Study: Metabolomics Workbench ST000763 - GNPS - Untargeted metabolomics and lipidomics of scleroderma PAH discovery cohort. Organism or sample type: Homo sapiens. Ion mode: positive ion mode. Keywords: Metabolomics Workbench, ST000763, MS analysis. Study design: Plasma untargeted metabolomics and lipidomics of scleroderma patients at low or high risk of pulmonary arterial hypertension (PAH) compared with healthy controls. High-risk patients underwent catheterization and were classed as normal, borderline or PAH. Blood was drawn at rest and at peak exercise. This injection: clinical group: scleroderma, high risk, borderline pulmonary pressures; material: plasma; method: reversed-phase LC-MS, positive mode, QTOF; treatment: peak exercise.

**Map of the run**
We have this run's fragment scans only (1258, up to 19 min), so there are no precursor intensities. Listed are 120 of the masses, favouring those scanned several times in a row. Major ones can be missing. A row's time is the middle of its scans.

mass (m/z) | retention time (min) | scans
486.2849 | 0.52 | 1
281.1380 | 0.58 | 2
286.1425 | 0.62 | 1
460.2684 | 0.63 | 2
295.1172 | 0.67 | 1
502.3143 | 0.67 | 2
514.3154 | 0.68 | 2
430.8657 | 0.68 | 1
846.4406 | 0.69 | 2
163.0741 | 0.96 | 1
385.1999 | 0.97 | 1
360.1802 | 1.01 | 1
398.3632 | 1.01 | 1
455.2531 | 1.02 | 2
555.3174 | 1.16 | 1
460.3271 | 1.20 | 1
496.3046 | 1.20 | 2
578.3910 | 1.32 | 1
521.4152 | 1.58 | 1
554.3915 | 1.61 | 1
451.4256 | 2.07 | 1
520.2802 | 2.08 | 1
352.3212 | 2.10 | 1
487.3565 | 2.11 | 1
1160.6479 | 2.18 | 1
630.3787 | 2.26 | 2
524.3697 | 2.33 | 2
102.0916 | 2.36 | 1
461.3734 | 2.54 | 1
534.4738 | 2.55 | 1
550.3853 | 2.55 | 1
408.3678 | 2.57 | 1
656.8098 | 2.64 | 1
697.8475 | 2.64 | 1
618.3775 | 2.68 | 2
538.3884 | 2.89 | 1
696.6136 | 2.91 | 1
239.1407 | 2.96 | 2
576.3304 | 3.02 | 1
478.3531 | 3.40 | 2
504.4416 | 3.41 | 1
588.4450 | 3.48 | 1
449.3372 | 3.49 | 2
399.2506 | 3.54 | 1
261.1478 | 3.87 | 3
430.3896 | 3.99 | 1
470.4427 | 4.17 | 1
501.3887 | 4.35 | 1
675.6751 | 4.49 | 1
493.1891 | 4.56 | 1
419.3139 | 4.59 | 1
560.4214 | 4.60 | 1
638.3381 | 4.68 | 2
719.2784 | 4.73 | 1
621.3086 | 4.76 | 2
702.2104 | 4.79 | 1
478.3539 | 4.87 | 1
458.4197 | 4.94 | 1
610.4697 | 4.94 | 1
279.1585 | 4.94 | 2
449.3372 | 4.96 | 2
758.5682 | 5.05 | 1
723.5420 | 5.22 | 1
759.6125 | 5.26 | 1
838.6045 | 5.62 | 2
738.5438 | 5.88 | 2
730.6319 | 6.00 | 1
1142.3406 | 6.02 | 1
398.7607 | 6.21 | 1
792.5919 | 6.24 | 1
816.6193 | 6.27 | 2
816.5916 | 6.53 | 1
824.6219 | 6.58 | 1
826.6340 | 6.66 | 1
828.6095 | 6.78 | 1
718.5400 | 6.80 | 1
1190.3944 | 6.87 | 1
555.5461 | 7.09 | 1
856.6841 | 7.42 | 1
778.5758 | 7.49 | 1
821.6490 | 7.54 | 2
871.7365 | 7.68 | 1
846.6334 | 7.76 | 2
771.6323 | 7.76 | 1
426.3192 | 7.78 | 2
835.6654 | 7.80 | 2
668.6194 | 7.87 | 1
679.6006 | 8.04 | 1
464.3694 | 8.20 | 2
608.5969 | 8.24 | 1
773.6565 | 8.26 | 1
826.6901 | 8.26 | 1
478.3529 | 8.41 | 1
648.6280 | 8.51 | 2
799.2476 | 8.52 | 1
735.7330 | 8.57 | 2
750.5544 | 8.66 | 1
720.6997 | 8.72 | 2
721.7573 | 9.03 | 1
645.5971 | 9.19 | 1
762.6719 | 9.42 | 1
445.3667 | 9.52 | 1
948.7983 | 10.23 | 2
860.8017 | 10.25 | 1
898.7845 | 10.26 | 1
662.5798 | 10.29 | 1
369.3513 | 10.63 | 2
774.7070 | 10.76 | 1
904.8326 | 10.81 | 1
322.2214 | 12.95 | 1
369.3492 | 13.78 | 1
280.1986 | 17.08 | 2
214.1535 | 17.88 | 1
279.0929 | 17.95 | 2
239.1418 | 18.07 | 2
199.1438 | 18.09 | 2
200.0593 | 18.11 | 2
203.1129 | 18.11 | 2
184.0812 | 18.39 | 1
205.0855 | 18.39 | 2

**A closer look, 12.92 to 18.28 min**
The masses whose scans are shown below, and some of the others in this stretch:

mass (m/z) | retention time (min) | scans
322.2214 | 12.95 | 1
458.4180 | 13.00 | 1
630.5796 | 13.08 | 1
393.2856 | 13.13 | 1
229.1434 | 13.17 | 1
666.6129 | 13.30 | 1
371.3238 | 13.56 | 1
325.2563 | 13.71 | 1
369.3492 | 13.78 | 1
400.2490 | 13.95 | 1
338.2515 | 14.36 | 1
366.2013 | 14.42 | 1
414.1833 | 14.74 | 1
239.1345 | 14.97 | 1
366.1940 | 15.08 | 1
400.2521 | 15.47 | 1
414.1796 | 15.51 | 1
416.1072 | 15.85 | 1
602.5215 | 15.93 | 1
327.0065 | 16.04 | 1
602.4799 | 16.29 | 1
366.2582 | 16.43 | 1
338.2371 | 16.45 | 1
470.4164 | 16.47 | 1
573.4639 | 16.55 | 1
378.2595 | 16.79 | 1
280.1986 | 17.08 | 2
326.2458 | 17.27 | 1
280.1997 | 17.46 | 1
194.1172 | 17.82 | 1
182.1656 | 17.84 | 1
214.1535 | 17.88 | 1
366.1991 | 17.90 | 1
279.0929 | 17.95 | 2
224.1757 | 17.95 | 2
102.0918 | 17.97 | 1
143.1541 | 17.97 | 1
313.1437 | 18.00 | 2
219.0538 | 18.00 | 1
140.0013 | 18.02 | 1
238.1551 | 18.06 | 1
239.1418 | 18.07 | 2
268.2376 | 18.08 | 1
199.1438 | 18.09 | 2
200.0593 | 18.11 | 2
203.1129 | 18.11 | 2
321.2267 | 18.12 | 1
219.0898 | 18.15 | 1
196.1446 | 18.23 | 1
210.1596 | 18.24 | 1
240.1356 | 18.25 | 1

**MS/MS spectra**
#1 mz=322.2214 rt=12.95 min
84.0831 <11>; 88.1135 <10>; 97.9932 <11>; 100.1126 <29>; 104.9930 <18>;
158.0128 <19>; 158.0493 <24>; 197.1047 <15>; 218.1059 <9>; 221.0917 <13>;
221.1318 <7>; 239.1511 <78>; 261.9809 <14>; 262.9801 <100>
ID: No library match. No confident formula. Low-mass fragments fit 100.1126 C6H14N+.

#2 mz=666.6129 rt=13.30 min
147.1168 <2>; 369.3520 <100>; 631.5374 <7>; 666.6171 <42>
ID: Formula only (level 4): ion C45H80NO2+; adduct uncertain.
Annotated peaks: 369.3520 C27H45+; 666.6171 C45H80NO2+ (precursor)

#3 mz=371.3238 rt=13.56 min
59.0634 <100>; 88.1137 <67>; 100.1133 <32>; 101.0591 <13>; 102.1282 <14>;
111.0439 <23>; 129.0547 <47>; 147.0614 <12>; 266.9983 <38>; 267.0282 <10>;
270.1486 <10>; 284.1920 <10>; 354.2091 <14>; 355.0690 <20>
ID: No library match. No confident formula. Low-mass fragments fit 102.1282 C6H16N+, 100.1133 C6H14N+.

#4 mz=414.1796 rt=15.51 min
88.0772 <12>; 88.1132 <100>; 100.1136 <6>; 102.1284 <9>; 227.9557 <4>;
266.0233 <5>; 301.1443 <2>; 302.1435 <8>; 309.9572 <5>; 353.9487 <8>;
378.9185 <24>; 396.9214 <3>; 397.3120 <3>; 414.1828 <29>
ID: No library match. No confident formula. Low-mass fragments fit 102.1284 C6H16N+, 88.1132 C5H14N+.

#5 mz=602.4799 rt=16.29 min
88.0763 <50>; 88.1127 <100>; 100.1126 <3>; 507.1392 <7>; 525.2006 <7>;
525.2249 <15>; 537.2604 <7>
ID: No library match. Tentative formulas, best first: C37H64NO5+ 0.13. Low-mass fragments fit 88.1127 C5H14N+, 88.0763 C4H10NO+.

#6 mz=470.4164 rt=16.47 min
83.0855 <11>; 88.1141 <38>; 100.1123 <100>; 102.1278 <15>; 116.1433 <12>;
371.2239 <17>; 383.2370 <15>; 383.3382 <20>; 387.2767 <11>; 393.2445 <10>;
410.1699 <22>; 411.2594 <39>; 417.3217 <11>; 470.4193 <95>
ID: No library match. No confident formula. Low-mass fragments fit 116.1433 C7H18N+, 102.1278 C6H16N+, 100.1123 C6H14N+, 83.0855 C6H11+.

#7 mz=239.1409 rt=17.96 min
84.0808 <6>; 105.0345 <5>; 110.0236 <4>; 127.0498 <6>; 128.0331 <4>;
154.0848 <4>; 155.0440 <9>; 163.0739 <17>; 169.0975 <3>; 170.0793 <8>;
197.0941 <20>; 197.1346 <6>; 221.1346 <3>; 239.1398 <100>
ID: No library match. No confident formula. Mass differences fit C3H6 to 197.0941. Low-mass fragments fit 110.0236 C5H4NO2+, 84.0808 C5H10N+.

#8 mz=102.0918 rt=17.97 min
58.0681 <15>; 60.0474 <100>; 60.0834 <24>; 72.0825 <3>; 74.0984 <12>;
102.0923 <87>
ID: Tentative composition C5H12NO+.

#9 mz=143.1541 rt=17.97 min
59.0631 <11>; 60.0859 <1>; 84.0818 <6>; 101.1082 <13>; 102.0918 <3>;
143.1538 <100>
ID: Ion C8H19N2+, likely [M+H]+ of C8H18N2; structure open. Estimated probability 0.87. Class: Organonitrogen compounds.
Annotated peaks: 84.0818 C5H10N+ (C3H9N lost); 101.1082 C5H13N2+ (C3H6 lost); 143.1538 C8H19N2+ (precursor)
Structure candidates for C8H18N2 [M+H]+, most likely first: N,N'-di(propan-2-yl)ethene-1,2-diamine, CC(C)NC=CNC(C)C (6%); N,N'-di(propan-2-yl)ethanimidamide, CC(=NC(C)C)NC(C)C (6%); other (88%)

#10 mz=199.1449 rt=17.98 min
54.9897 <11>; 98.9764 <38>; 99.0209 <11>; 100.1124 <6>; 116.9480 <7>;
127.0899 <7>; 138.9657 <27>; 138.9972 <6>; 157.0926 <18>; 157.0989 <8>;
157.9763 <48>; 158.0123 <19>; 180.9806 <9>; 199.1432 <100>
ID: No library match. No confident formula. Mass differences fit C3H6 to 157.0989. Low-mass fragments fit 100.1124 C6H14N+.

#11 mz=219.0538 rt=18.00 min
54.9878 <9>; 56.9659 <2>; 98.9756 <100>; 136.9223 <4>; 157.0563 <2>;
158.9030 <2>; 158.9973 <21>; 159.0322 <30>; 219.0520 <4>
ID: Reads as metal adduct ion. Estimated probability 0.60.

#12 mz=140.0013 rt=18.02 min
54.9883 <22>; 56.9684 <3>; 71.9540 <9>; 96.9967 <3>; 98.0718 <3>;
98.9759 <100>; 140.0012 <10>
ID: Reads as inorganic or metal-containing ion. Estimated probability 0.80.

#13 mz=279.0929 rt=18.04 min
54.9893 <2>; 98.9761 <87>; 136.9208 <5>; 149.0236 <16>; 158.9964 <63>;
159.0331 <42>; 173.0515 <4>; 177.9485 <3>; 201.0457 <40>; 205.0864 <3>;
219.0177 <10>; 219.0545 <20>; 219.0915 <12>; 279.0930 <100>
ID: Composition C18H16OP+; not identified further. Some main peaks are unassigned, so the spectrum may be mixed.

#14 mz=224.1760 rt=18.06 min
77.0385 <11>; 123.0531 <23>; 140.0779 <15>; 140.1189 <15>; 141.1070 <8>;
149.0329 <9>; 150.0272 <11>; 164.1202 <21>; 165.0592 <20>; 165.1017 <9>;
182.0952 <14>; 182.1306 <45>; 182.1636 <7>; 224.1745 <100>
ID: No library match. No confident formula. Mass differences fit C3H6 to 182.1306. Low-mass fragments fit 77.0385 C6H5+.

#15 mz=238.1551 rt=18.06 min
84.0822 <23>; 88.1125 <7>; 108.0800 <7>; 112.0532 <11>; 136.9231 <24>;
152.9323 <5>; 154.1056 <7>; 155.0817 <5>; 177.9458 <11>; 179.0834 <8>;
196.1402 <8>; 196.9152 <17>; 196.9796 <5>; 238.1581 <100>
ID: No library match. No confident formula. Mass differences fit C3H9N to 179.0834. Low-mass fragments fit 88.1125 C5H14N+.

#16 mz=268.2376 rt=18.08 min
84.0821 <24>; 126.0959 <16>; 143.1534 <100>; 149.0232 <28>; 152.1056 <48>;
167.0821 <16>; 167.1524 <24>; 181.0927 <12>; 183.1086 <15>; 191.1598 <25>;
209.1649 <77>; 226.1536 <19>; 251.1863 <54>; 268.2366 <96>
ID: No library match. No confident formula. Mass differences fit C3H9N to 209.1649.

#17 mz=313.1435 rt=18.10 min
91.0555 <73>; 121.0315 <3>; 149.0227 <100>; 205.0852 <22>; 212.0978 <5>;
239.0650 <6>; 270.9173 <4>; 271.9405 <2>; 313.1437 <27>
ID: Likely Benzyl butyl phthalate, CCCCOC(=O)c1ccccc1C(=O)OCc1ccccc1 or a close isomer (C19H20O4, [M+H]+). Estimated probability 0.80. Class: Benzene and substituted derivatives. A better scan would help confirm this.
Annotated peaks: 91.0555 C7H7+; 149.0227 C8H5O3+ (C11H16O lost); 205.0852 C12H13O3+ (C7H8O lost); 313.1437 C19H21O4+ (precursor)

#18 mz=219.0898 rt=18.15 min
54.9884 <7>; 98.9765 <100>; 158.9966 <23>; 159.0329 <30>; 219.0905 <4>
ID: Reads as metal adduct ion. Estimated probability 0.71.

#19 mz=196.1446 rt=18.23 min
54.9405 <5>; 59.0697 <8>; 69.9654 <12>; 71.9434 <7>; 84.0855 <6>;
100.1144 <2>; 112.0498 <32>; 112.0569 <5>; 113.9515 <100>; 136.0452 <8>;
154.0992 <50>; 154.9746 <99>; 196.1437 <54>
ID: Tentative composition C10H18N3O+. Another ion of the same compound would help confirm this. Some main peaks are unassigned, so the spectrum may be mixed.

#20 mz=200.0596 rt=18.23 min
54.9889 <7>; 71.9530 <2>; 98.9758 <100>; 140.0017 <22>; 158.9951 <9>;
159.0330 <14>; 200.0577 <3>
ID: Reads as calcium adduct ion (CaC7H14NO3+). Estimated probability 0.58.

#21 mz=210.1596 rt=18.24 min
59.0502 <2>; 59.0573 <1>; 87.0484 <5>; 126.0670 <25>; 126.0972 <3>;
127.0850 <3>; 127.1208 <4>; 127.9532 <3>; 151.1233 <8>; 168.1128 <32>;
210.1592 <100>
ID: Ion C11H20N3O+, likely [M+H]+ of C11H19N3O; structure open. A better scan would help confirm this. Estimated probability 0.72.
Annotated peaks: 59.0502 C3H7O+ (C8H13N3 lost); 126.0670 C5H8N3O+ (C6H12 lost); 151.1233 C9H15N2+ (C2H5NO lost); 168.1128 C8H14N3O+ (C3H6 lost); 210.1592 C11H20N3O+ (precursor)

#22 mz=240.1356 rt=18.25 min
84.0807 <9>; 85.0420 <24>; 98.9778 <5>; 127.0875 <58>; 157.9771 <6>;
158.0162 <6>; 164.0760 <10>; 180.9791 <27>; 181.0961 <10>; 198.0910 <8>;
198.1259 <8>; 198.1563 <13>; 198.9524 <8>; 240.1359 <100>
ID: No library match. No confident formula. Mass differences fit C2H2O to 198.1259. Low-mass fragments fit 127.0875 C6H11N2O+, 84.0807 C5H10N+.

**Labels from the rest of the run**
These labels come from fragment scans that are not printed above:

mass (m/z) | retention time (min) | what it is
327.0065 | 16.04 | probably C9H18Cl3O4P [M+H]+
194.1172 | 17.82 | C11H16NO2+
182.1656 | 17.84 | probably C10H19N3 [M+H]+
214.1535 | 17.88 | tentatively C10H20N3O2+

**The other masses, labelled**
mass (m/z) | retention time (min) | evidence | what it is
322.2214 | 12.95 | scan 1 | unlabelled
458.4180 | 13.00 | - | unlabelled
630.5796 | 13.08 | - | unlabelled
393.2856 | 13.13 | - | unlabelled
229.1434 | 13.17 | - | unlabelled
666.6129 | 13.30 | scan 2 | C45H80NO2+
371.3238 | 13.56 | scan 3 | unlabelled
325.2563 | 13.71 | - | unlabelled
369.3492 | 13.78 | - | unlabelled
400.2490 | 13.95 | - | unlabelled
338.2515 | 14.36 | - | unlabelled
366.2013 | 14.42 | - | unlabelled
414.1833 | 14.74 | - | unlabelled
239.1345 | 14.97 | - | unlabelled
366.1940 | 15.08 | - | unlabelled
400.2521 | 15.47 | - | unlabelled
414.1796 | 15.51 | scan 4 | unlabelled
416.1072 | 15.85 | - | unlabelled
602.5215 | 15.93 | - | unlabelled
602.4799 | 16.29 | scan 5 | unlabelled
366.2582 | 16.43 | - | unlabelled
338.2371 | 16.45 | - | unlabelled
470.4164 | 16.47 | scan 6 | unlabelled
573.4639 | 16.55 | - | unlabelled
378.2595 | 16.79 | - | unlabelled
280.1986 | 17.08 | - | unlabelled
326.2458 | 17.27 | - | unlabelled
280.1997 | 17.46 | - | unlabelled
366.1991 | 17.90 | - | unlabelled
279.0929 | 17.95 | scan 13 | probably C18H16OP+ (the spectrum may be mixed)
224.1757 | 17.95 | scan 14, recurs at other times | unlabelled (perhaps background, or a peak's tail)
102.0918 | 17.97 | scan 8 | tentatively C5H12NO+
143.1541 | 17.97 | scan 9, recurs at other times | probably C8H18N2 [M+H]+ (perhaps background, or a peak's tail)
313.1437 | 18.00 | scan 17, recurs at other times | likely Benzyl butyl phthalate or an isomer, C19H20O4 [M+H]+, usually a lab contaminant (perhaps background, or a peak's tail)
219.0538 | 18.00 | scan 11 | probably a metal adduct ion
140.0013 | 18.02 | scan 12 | probably an inorganic or metal-containing ion
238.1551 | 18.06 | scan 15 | unlabelled
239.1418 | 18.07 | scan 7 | unlabelled
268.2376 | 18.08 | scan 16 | unlabelled
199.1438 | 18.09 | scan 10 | unlabelled
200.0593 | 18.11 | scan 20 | probably a calcium adduct ion
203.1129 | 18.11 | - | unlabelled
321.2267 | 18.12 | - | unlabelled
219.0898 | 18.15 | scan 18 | probably a metal adduct ion
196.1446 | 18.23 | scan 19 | tentatively C10H18N3O+ (the spectrum may be mixed)
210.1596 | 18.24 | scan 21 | probably C11H19N3O [M+H]+
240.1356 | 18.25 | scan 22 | unlabelled